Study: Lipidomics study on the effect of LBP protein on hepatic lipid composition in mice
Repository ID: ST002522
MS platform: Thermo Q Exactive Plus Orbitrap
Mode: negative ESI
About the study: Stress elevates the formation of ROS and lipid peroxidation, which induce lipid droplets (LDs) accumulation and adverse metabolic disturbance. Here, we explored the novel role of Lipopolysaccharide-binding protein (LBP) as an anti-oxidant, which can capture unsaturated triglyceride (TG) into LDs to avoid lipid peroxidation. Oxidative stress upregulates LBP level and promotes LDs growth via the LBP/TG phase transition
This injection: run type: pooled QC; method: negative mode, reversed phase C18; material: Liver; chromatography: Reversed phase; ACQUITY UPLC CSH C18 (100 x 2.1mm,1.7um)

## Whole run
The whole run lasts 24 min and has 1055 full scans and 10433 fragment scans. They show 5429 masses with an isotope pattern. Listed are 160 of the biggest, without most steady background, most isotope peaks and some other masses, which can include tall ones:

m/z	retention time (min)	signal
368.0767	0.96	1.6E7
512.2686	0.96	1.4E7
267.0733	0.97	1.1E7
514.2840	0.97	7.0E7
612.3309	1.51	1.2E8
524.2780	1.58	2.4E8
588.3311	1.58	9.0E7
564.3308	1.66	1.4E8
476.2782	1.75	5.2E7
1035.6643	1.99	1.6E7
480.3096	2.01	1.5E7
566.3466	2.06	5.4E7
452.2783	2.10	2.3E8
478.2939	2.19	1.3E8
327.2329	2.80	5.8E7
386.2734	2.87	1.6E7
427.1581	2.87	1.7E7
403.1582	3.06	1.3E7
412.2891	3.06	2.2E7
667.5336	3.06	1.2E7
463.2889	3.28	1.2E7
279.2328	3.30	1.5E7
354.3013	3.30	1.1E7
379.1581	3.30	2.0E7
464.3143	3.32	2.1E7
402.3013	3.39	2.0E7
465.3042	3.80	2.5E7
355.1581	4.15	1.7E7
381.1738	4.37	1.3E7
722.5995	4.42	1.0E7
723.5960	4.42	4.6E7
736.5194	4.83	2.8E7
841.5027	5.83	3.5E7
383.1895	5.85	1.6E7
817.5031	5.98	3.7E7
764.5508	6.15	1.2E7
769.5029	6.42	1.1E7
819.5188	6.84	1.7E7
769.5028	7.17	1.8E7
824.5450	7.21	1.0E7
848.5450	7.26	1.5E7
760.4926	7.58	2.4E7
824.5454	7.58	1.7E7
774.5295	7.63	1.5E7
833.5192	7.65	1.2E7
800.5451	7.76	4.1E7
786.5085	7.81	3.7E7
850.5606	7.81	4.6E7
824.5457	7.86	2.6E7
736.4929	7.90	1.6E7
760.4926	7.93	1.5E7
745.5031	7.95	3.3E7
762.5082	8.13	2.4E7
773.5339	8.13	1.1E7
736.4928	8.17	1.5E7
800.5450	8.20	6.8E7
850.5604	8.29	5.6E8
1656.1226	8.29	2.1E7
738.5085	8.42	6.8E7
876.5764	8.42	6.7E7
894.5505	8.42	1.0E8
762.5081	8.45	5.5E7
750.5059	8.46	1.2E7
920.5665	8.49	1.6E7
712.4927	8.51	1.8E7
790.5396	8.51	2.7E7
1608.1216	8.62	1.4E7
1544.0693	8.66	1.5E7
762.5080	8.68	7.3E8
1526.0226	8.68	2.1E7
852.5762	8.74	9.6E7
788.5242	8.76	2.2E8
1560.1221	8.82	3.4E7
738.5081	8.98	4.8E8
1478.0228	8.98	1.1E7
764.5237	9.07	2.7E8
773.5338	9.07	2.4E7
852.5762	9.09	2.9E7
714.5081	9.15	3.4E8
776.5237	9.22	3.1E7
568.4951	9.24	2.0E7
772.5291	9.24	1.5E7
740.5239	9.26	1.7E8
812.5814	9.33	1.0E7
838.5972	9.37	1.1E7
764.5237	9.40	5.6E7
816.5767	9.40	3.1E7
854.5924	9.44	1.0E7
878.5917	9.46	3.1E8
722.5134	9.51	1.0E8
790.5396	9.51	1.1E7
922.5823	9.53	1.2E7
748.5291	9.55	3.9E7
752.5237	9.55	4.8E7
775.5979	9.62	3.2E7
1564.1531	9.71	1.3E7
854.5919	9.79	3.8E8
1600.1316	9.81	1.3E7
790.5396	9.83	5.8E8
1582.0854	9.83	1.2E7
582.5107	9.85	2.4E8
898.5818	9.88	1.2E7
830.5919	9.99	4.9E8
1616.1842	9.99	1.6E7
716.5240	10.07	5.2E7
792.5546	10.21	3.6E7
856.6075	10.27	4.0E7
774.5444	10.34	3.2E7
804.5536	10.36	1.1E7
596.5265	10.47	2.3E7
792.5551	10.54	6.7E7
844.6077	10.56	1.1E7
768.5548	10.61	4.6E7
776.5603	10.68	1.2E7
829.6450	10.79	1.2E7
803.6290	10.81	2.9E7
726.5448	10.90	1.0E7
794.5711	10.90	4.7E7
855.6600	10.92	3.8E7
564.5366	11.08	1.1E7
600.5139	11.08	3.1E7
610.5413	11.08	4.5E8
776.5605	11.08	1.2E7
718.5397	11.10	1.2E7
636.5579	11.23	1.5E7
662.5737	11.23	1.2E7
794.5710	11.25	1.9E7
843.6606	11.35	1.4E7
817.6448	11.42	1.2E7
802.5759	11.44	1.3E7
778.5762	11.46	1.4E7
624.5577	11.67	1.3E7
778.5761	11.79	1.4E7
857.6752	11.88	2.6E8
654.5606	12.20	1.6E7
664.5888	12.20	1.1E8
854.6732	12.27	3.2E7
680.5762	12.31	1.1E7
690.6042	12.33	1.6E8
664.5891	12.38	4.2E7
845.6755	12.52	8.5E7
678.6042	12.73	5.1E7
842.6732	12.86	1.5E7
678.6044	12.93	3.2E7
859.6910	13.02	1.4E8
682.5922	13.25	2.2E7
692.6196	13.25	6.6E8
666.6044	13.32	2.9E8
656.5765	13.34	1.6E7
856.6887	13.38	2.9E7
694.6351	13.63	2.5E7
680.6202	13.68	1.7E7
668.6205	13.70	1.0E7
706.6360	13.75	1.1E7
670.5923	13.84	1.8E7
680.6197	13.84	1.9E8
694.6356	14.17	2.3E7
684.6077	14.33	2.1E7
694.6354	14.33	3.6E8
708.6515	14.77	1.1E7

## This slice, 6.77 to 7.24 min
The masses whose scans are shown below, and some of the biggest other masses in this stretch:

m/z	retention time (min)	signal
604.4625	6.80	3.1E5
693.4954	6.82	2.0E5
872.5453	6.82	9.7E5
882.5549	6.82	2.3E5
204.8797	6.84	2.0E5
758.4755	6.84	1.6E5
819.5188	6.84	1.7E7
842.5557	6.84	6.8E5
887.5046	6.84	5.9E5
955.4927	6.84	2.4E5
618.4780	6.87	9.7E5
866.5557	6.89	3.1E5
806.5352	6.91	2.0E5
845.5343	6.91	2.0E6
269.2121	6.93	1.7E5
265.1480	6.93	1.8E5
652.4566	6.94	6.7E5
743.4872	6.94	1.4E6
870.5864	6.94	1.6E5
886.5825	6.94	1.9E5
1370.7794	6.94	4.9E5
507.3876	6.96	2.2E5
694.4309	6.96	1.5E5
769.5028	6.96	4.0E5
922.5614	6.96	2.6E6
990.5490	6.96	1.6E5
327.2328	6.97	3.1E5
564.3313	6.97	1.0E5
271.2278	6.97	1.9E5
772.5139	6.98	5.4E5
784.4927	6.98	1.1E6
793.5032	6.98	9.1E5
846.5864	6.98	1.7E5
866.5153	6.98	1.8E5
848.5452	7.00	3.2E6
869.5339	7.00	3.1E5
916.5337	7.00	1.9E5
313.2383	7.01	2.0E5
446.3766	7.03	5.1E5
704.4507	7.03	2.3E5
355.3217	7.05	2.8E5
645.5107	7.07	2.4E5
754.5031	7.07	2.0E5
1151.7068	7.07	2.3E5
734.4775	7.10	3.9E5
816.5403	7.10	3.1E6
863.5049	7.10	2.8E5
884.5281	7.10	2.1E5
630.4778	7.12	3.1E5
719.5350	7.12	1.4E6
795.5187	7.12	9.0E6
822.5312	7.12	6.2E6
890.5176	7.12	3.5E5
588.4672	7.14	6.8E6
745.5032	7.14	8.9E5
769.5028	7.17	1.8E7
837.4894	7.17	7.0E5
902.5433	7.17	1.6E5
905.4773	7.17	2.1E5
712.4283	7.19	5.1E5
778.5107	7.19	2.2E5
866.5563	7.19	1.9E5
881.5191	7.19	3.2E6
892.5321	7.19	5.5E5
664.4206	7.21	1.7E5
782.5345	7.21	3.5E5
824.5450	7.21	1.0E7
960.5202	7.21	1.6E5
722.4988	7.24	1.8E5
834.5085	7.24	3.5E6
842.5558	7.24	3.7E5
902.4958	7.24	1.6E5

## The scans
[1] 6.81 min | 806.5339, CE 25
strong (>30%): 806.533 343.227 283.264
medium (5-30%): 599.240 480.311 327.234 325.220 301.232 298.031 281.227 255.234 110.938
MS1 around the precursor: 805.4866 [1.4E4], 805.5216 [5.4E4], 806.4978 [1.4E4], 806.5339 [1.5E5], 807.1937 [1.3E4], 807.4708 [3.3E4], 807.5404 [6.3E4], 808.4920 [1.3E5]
Ion C45H77NO9P-, likely [M-H]- of C45H78NO9P; structure open. (p = 0.95).
Peak assignments:
  281.227: C21H29-
  283.264: C18H35O2-
  343.227: C22H31O3-
  480.311: C30H42NO4-
  806.533: C45H77NO9P- (precursor)

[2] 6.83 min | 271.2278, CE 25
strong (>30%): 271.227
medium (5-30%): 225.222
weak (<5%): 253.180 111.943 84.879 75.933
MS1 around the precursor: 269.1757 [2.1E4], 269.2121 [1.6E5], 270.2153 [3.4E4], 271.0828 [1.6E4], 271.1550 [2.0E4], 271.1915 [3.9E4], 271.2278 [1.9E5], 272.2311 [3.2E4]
Ion formula probably C16H31O3-.

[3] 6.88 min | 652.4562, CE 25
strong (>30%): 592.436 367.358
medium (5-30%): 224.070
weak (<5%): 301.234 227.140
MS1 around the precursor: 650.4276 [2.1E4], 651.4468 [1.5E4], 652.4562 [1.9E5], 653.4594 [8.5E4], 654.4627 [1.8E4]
Lipid: LPC 24:0 (C32H66NO7P, [M+HCOO]-). Branching and the place of the chain on the backbone are not determined.
Peak assignments:
  224.070: C7H15NO5P-
  367.358: C24H47O2-
  592.436: C31H63NO7P- loss of C2H4O2

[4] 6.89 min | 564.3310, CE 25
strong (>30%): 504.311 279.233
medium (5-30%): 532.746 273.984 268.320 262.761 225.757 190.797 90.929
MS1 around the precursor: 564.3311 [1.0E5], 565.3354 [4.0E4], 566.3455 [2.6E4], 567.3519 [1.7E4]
Lipid: LPC 18:2 (C26H50NO7P, [M+HCOO]-). Double-bond position and branching are not determined.
Peak assignments:
  279.233: C18H31O2-

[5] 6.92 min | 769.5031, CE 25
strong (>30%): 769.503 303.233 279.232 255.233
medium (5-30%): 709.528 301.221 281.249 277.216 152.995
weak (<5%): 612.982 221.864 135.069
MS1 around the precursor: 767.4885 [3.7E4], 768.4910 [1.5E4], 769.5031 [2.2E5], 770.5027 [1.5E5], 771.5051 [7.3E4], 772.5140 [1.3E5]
[M-H]- of PG 36:4, C42H75O10P (rule-based lipid annotation).
Peak assignments:
  152.995: C3H6O5P-
  255.233: C16H31O2-
  279.232: C18H31O2-
  281.249: C18H33O2-
  303.233: C20H31O2-
  769.503: C42H74O10P- (precursor)

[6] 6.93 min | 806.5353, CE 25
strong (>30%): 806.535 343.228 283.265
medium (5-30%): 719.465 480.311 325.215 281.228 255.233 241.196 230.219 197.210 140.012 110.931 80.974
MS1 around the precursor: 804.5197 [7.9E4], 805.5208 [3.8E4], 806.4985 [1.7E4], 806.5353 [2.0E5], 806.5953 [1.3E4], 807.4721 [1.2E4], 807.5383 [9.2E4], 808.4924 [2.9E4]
Composition C45H77NO9P-; not identified further. (p = 1.00).
Peak assignments:
  80.974: H2O3P-
  140.012: C2H7NO4P-
  241.196: C18H25-
  255.233: C16H31O2-
  281.228: C21H29-
  283.265: C18H35O2-
  325.215: C15H34O5P-
  343.228: C22H31O3-
  480.311: C30H42NO4-
  719.465: C41H68O8P- loss of C4H9NO
  806.535: C45H77NO9P- (precursor)

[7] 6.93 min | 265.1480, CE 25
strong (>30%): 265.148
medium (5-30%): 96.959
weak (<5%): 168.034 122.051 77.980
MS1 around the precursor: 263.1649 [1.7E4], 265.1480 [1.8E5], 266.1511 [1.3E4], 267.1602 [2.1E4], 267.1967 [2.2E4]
Ion formula probably C12H25O4S-.

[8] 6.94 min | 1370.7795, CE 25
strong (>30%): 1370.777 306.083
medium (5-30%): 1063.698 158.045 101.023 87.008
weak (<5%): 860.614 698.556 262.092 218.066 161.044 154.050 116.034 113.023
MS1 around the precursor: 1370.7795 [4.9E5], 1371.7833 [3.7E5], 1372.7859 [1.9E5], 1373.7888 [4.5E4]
[M-H]- of C65H117N3O27; a weak lead is CCCCCCCCCCCCCC=CC(O)C(COC1OC(CO)C(OC2OC(CO)C(OC3OC(CO)C(O)C(O)C3NC(C)=O)C(OC3(C(=O)O)CC(O)C(NC(=O)CO)C(C(O)C(O)CO)O3)C2O)C(O)C1O)NC(=O)CCCCCCCCCCCCCCC or something close to it. (p = 0.52). Likely class: Sphingolipids.
Peak assignments:
  113.023: C5H5O3-
  116.034: C4H6NO3-
  154.050: C7H8NO3-
  158.045: C6H8NO4-
  218.066: C8H12NO6-
  262.092: C10H16NO7-
  306.083: C11H16NO9-
  1063.698: C52H103O21-
  1370.777: C65H116N3O27- (precursor)
Ranked candidates for C65H117N3O27 [M-H]-:
  CCCCCCCCCCCCCC=CC(O)C(COC1OC(CO)C(OC2OC(CO)C(OC3OC(CO)C(O)C(O)C3NC(C)=O)C(OC3(C(=O)O)CC(O)C(NC(=O)CO)C(C(O)C(O)CO)O3)C2O)C(O)C1O)NC(=O)CCCCCCCCCCCCCCC 0.43
  not listed 0.57

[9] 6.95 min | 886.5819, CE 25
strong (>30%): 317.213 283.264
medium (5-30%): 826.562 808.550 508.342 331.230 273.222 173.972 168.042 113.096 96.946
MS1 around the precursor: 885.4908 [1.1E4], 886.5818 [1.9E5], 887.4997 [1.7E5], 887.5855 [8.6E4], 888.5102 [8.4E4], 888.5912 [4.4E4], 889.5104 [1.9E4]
Probably PC 38:4;O2, C46H84NO10P, as [M+HCOO]-. (p = 0.85).
Peak assignments:
  113.096: C7H13O-
  168.042: C8H8O4-•
  273.222: C19H29O-
  283.264: C18H35O2-
  331.230: C24H29N-•
  808.550: C45H79NO9P- loss of C2H6O3

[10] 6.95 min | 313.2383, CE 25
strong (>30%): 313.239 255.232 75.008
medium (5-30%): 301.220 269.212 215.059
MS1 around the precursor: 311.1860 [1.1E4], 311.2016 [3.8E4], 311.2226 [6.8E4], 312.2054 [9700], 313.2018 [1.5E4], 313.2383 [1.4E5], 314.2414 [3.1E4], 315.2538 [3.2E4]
Ion formula probably C18H33O4-.

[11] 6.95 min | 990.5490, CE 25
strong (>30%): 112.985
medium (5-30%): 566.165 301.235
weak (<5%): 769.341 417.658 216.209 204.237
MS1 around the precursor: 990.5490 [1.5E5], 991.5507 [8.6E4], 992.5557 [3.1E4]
Ion formula probably C54H82NNaO12P-. Another ion of the same compound would help confirm this. (p = 0.70).
Peak assignments:
  112.985: C2H2NaO4-

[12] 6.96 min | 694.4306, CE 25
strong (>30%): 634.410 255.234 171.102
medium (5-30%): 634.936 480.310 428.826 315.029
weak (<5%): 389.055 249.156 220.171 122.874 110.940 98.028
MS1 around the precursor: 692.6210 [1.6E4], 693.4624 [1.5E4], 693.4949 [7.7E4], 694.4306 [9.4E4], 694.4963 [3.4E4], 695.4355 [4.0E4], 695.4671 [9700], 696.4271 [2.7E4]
Lipid PC 25:1;O (C33H64NO9P, [M+HCOO]-); chains and positions are not fixed. (p = 0.97).
Peak assignments:
  171.102: C9H15O3-
  220.171: C14H22NO-
  255.234: C16H31O2-
  480.310: C23H47NO7P-
  634.410: C32H61NO9P- loss of C2H4O2

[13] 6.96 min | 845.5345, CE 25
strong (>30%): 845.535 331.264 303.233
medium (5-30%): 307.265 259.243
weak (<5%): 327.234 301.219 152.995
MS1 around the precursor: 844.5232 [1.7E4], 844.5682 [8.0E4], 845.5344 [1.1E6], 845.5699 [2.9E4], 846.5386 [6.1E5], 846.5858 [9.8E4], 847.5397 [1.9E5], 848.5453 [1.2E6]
The fragments point to phosphatidylglycerol (or its isomer BMP): PG 20:4_22:4, C48H79O10P, [M-H]-. Chain lengths come from the fragments; sn-positions and double-bond positions are open.
Peak assignments:
  152.995: C3H6O5P-
  259.243: C19H31-
  303.233: C20H31O2-
  331.264: C22H35O2-
  845.535: C48H78O10P- (precursor)

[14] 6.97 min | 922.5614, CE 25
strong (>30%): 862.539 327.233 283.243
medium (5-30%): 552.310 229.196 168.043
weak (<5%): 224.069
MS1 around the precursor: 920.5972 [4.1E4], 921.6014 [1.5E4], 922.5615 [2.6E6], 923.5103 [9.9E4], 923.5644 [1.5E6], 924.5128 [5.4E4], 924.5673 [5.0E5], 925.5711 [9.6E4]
Level 3: PC 22:6_22:6 | C52H80NO8P | [M+HCOO]-. Chain lengths come from the fragments; sn-positions and double-bond positions are open.
Peak assignments:
  168.043: C4H11NO4P-
  229.196: C17H25-
  283.243: C21H31-
  327.233: C22H31O2-
  862.539: C51H77NO8P- loss of C2H4O2

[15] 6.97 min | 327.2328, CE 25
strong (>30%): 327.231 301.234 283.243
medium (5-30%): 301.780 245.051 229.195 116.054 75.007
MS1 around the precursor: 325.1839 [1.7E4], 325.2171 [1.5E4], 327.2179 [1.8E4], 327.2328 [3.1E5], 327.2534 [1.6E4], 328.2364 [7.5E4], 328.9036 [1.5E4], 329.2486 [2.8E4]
Ion formula probably C22H31O2-. May be an in-source fragment. (p = 0.87).
Peak assignments:
  229.195: C17H25- loss of C5H6O2
  283.243: C21H31- loss of CO2
  327.231: C22H31O2- (precursor)

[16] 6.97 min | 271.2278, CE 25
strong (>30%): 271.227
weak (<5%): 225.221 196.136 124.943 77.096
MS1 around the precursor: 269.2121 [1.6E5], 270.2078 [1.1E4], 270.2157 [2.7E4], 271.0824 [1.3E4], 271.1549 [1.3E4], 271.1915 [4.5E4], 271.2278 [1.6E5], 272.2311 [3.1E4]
Composition C16H31O3-; not identified further. A better scan would help confirm this.

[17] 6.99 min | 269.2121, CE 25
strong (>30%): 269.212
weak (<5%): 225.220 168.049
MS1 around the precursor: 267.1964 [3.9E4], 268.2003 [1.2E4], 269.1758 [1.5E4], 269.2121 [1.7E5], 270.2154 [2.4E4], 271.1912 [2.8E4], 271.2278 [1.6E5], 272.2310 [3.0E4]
Composition C16H29O3-; not identified further. A better scan would help confirm this.

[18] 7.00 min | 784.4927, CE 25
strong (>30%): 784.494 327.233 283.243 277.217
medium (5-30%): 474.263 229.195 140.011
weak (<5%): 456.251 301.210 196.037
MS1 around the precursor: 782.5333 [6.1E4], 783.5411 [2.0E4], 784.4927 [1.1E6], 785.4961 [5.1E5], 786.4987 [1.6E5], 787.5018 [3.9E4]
PE 18:3_22:6, C45H72NO8P, [M-H]-; phosphatidylethanolamine by its class-specific fragments. Double-bond positions are not determined.
Peak assignments:
  229.195: C17H25-
  277.217: C18H29O2-
  283.243: C21H31-
  327.233: C22H31O2-
  474.263: C23H41NO7P-
  784.494: C45H71NO8P- (precursor)

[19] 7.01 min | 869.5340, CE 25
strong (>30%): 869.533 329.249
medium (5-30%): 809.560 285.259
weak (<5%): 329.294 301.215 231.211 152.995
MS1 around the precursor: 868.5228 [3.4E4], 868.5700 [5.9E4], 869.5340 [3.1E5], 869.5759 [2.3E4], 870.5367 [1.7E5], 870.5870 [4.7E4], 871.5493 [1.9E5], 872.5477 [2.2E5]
This mass peaks at the same time as that of scan 1, and the two masses fit one molecule, C45H78NO9P, as [M-H]- there and [M+NO3]- here. Going by this scan only: The fragments point to phosphatidylglycerol (or its isomer BMP): PG 22:5_22:5, C50H79O10P, [M-H]-. Double-bond positions are not determined.
Peak assignments:
  285.259: C21H33-
  329.249: C22H33O2-
  869.533: C50H78O10P- (precursor)

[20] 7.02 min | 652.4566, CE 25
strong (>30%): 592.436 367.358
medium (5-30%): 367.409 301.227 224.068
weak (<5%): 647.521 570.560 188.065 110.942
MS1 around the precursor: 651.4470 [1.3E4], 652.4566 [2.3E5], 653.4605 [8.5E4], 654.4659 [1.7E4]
lysophosphatidylcholine; LPC 24:0; C32H66NO7P; [M+HCOO]-. Branching and the place of the chain on the backbone are not determined.
Peak assignments:
  367.358: C24H47O2-
  592.436: C31H63NO7P- loss of C2H4O2

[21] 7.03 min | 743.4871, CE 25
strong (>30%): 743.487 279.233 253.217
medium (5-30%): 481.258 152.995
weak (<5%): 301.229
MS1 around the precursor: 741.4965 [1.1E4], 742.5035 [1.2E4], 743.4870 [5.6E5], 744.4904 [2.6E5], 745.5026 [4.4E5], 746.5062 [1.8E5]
The fragments point to phosphatidylglycerol (or its isomer BMP): PG 16:1_18:2, C40H73O10P, [M-H]-.
Peak assignments:
  152.995: C3H6O5P-
  253.217: C16H29O2-
  279.233: C18H31O2-
  481.258: C22H42O9P-
  743.487: C40H72O10P- (precursor)

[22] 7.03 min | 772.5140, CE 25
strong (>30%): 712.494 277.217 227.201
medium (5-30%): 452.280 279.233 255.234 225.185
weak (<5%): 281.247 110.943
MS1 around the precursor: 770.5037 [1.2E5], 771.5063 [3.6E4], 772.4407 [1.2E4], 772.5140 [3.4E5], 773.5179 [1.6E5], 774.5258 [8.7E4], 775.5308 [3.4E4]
Level 3: PC 14:0_18:3 | C40H74NO8P | [M+HCOO]-. Double-bond positions are not determined.
Peak assignments:
  225.185: C14H25O2-
  227.201: C14H27O2-
  277.217: C18H29O2-
  279.233: C18H31O2-
  712.494: C39H71NO8P- loss of C2H4O2

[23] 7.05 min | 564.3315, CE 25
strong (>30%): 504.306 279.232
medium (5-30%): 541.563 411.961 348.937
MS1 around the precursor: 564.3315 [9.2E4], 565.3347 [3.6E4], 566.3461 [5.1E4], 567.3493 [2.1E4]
Probably LPC 18:2, C26H50NO7P, as [M+HCOO]-.

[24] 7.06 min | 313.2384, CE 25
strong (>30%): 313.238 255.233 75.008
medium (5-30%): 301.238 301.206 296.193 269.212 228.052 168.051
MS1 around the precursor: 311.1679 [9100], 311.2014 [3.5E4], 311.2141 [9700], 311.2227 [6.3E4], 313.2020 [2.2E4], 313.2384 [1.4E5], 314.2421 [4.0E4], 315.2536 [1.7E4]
Ion C18H33O4-, likely [M-H]- of C18H34O4; structure open.

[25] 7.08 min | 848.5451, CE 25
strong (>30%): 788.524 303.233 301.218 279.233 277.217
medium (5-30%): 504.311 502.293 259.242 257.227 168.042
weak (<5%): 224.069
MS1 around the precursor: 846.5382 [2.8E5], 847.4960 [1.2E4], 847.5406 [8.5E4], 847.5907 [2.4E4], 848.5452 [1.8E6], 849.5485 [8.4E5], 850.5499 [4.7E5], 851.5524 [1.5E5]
Level 3: PC 38:7 | C46H78NO8P | [M+HCOO]-. Only the total of carbons and double bonds is known.
Peak assignments:
  168.042: C4H11NO4P-
  257.227: C19H29-
  259.242: C19H31-
  277.217: C18H29O2-
  279.233: C18H31O2-
  301.218: C20H29O2-
  303.233: C20H31O2-
  502.293: C25H45NO7P-
  788.524: C45H75NO8P- loss of C2H4O2

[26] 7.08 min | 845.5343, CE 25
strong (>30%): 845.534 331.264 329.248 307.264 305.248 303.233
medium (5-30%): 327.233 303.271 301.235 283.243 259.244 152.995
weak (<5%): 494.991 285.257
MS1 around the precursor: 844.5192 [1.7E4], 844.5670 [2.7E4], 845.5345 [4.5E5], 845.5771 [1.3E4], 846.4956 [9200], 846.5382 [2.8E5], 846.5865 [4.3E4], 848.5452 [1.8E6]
Fragments are those of a phosphatidylglycerol (or its isomer BMP). Mass fits PG 42:8, C48H79O10P, as [M-H]-. Sum composition; the individual chains are not resolved.
Peak assignments:
  152.995: C3H6O5P-
  259.244: C19H31-
  283.243: C21H31-
  303.233: C20H31O2-
  305.248: C20H33O2-
  307.264: C20H35O2-
  327.233: C22H31O2-
  329.248: C22H33O2-
  331.264: C22H35O2-
  845.534: C48H78O10P- (precursor)

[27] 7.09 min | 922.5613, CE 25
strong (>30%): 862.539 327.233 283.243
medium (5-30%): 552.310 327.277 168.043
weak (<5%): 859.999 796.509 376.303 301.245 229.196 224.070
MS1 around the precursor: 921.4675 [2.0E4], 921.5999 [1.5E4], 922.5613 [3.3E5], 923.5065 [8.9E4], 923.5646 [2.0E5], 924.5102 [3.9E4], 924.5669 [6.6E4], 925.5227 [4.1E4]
PC 22:6_22:6, C52H80NO8P, [M+HCOO]-; phosphatidylcholine by its class-specific fragments. Chain lengths come from the fragments; sn-positions and double-bond positions are open.
Peak assignments:
  168.043: C4H11NO4P-
  229.196: C17H25-
  283.243: C21H31-
  327.233: C22H31O2-
  862.539: C51H77NO8P- loss of C2H4O2

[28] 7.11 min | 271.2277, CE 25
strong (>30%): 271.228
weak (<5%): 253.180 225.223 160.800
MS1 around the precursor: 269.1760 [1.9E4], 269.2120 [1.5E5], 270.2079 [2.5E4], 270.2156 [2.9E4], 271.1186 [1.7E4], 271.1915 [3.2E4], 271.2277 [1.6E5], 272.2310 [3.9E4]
Composition C16H31O3-; not identified further. A better scan would help confirm this.

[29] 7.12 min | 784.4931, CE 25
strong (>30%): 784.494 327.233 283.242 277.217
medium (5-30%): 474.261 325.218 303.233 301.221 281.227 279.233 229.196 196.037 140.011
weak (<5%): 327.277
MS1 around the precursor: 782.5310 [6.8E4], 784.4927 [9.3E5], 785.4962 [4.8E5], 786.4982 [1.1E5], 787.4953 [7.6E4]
Lipid: PE 18:3_22:6 (C45H72NO8P, [M-H]-). Double-bond positions are not determined.
Peak assignments:
  140.011: C2H7NO4P-
  196.037: C5H11NO5P-
  229.196: C17H25-
  277.217: C18H29O2-
  279.233: C18H31O2-
  281.227: C21H29-
  283.242: C21H31-
  303.233: C20H31O2-
  325.218: C22H29O2-
  327.233: C22H31O2-
  474.261: C23H41NO7P-
  784.494: C45H71NO8P- (precursor)

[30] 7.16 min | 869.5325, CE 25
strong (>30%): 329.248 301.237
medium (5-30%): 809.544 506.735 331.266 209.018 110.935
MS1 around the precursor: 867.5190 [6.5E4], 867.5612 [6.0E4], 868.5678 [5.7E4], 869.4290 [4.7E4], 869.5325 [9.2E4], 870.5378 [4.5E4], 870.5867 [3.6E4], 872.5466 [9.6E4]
This mass peaks at the same time as that of scan 1, and the two masses fit one molecule, C45H78NO9P, as [M-H]- there and [M+NO3]- here. From this scan alone: Composition C50H78O10P-; not identified further. A better scan would help confirm this.

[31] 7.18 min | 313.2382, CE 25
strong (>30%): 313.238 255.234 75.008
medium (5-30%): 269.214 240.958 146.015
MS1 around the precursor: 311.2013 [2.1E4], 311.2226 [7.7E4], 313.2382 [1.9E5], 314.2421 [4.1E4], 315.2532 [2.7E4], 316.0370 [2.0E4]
Ion C18H33O4-, likely [M-H]- of C18H34O4; structure open.

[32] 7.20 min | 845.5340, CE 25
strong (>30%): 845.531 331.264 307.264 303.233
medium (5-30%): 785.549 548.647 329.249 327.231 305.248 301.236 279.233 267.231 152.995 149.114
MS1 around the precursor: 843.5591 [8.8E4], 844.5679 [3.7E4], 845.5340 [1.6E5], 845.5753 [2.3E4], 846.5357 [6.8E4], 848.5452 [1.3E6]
PG 42:8, C48H79O10P, [M-H]-; phosphatidylglycerol (or its isomer BMP) by its class-specific fragments.
Peak assignments:
  152.995: C3H6O5P-
  279.233: C18H31O2-
  303.233: C20H31O2-
  305.248: C20H33O2-
  307.264: C20H35O2-
  329.249: C22H33O2-
  331.264: C22H35O2-
  845.531: C48H78O10P- (precursor)

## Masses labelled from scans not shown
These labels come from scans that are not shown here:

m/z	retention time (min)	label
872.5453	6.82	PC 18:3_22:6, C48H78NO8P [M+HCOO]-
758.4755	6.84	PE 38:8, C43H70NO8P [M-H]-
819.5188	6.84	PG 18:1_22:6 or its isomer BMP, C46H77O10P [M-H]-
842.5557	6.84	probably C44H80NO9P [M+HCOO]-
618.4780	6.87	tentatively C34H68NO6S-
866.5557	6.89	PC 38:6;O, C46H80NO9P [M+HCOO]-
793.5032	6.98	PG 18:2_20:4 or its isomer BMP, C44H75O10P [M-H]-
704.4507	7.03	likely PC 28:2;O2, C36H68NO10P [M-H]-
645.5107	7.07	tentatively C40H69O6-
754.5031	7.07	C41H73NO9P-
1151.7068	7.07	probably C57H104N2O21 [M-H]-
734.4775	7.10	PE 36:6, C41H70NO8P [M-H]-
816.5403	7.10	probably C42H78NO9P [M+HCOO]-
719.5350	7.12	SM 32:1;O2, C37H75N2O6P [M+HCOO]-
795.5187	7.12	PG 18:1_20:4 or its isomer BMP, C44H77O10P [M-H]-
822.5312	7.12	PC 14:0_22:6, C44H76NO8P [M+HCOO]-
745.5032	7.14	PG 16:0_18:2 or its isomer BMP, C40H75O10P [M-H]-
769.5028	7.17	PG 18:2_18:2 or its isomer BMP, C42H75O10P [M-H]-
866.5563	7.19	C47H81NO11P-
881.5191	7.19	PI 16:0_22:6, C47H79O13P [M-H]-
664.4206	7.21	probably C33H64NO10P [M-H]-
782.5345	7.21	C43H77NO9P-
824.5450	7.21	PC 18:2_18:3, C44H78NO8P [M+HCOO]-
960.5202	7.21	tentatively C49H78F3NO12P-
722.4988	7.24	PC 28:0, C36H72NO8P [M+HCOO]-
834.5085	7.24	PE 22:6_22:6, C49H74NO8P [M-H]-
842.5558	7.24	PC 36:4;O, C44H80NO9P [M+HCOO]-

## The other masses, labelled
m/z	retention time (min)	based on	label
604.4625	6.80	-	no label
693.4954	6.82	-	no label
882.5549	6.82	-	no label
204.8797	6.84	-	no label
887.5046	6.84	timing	probably [M-H+HCOONa]- of the molecule that gives 819.5188 (PG 18:1_22:6 or its isomer BMP)
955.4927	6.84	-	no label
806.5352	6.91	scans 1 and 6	probably C45H78NO9P [M-H]-
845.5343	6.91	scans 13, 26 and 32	PG 20:4_22:4 or its isomer BMP, C48H79O10P [M-H]-
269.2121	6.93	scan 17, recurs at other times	probably C16H29O3- (perhaps background, or a peak's tail)
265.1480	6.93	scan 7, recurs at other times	tentatively C12H25O4S- (perhaps background, or a peak's tail)
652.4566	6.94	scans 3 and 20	LPC 24:0, C32H66NO7P [M+HCOO]-
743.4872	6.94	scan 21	PG 16:1_18:2 or its isomer BMP, C40H73O10P [M-H]-
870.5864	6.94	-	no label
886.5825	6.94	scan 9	likely PC 38:4;O2, C46H84NO10P [M+HCOO]-
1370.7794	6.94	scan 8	tentatively CCCCCCCCCCCCCC=CC(O)C(COC1OC(CO)C(OC2OC(CO)C(OC3OC(CO)C(O)C(O)C3NC(C)=O)C(OC3(C(=O)O)CC(O)C(NC(=O)CO)C(C(O)C(O)CO)O3)C2O)C(O)C1O)NC(=O)CCCCCCCCCCCCCCC or an isomer, C65H117N3O27 [M-H]-
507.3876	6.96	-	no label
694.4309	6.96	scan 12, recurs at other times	PC 25:1;O, C33H64NO9P [M+HCOO]- (perhaps background, or a peak's tail)
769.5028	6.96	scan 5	PG 36:4 or its isomer BMP, C42H75O10P [M-H]-
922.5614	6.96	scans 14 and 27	PC 22:6_22:6, C52H80NO8P [M+HCOO]-
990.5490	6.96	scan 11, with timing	probably [M+HCOO+HCOONa]- of the molecule that gives 922.5614 (PC 22:6_22:6)
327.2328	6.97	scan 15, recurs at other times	tentatively C22H31O2- (perhaps background, or a peak's tail)
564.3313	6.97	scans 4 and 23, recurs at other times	LPC 18:2, C26H50NO7P [M+HCOO]- (perhaps background, or a peak's tail)
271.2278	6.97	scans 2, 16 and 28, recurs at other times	tentatively C16H31O3- (perhaps background, or a peak's tail)
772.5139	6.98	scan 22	PC 14:0_18:3, C40H74NO8P [M+HCOO]-
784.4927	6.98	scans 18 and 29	PE 18:3_22:6, C45H72NO8P [M-H]-
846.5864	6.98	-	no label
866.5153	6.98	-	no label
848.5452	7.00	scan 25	PC 38:7, C46H78NO8P [M+HCOO]-
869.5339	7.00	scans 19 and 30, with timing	PG 22:5_22:5 or its isomer BMP, C50H79O10P [M-H]-, though it may just be [M+NO3]- of the molecule that gives 806.5352 (C45H78NO9P)
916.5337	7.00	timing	probably [M+HCOO+HCOONa]- of the molecule that gives 848.5452 (PC 38:7)
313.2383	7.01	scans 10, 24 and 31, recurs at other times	probably C18H34O4 [M-H]- (perhaps background, or a peak's tail)
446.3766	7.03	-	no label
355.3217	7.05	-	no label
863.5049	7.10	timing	probably [M-H+HCOONa]- of the molecule that gives 795.5187 (PG 18:1_20:4 or its isomer BMP)
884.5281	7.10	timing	probably [M+HCOO+HCOONa]- of the molecule that gives 816.5403 (C42H78NO9P)
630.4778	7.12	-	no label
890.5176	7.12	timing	probably [M+HCOO+HCOONa]- of the molecule that gives 822.5312 (PC 14:0_22:6)
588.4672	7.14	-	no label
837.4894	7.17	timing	probably [M-H+HCOONa]- of the molecule that gives 769.5028 (PG 18:2_18:2 or its isomer BMP)
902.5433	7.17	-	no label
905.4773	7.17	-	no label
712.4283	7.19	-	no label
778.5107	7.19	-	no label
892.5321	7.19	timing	probably [M+HCOO+HCOONa]- of the molecule that gives 824.5450 (PC 18:2_18:3)
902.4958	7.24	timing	probably [M-H+HCOONa]- of the molecule that gives 834.5085 (PE 22:6_22:6)

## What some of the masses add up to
- At 6.84 min, 2 masses probably come from one molecule, PG 18:1_22:6 or its isomer BMP (C46H77O10P): 819.5188 [M-H]- and 887.5046 [M-H+HCOONa]-.
- At 6.96 min, 2 masses probably come from one molecule, PC 22:6_22:6 (C52H80NO8P): 922.5614 [M+HCOO]- and 990.5490 [M+HCOO+HCOONa]-.
- At 7.00 min, 2 masses probably come from one molecule, PC 38:7 (C46H78NO8P): 848.5452 [M+HCOO]- and 916.5337 [M+HCOO+HCOONa]-.
- At 7.10 min, 2 masses probably come from one molecule, C42H78NO9P: 816.5403 [M+HCOO]- and 884.5281 [M+HCOO+HCOONa]-.
- At 7.12 min, 2 masses probably come from one molecule, PG 18:1_20:4 or its isomer BMP (C44H77O10P): 795.5187 [M-H]- and 863.5049 [M-H+HCOONa]-.
- At 7.12 min, 2 masses probably come from one molecule, PC 14:0_22:6 (C44H76NO8P): 822.5312 [M+HCOO]- and 890.5176 [M+HCOO+HCOONa]-.
- At 7.17 min, 2 masses probably come from one molecule, PG 18:2_18:2 or its isomer BMP (C42H75O10P): 769.5028 [M-H]- and 837.4894 [M-H+HCOONa]-.
- At 7.21 min, 2 masses probably come from one molecule, PC 18:2_18:3 (C44H78NO8P): 824.5450 [M+HCOO]- and 892.5321 [M+HCOO+HCOONa]-.
- At 7.24 min, 2 masses probably come from one molecule, PE 22:6_22:6 (C49H74NO8P): 834.5085 [M-H]- and 902.4958 [M-H+HCOONa]-.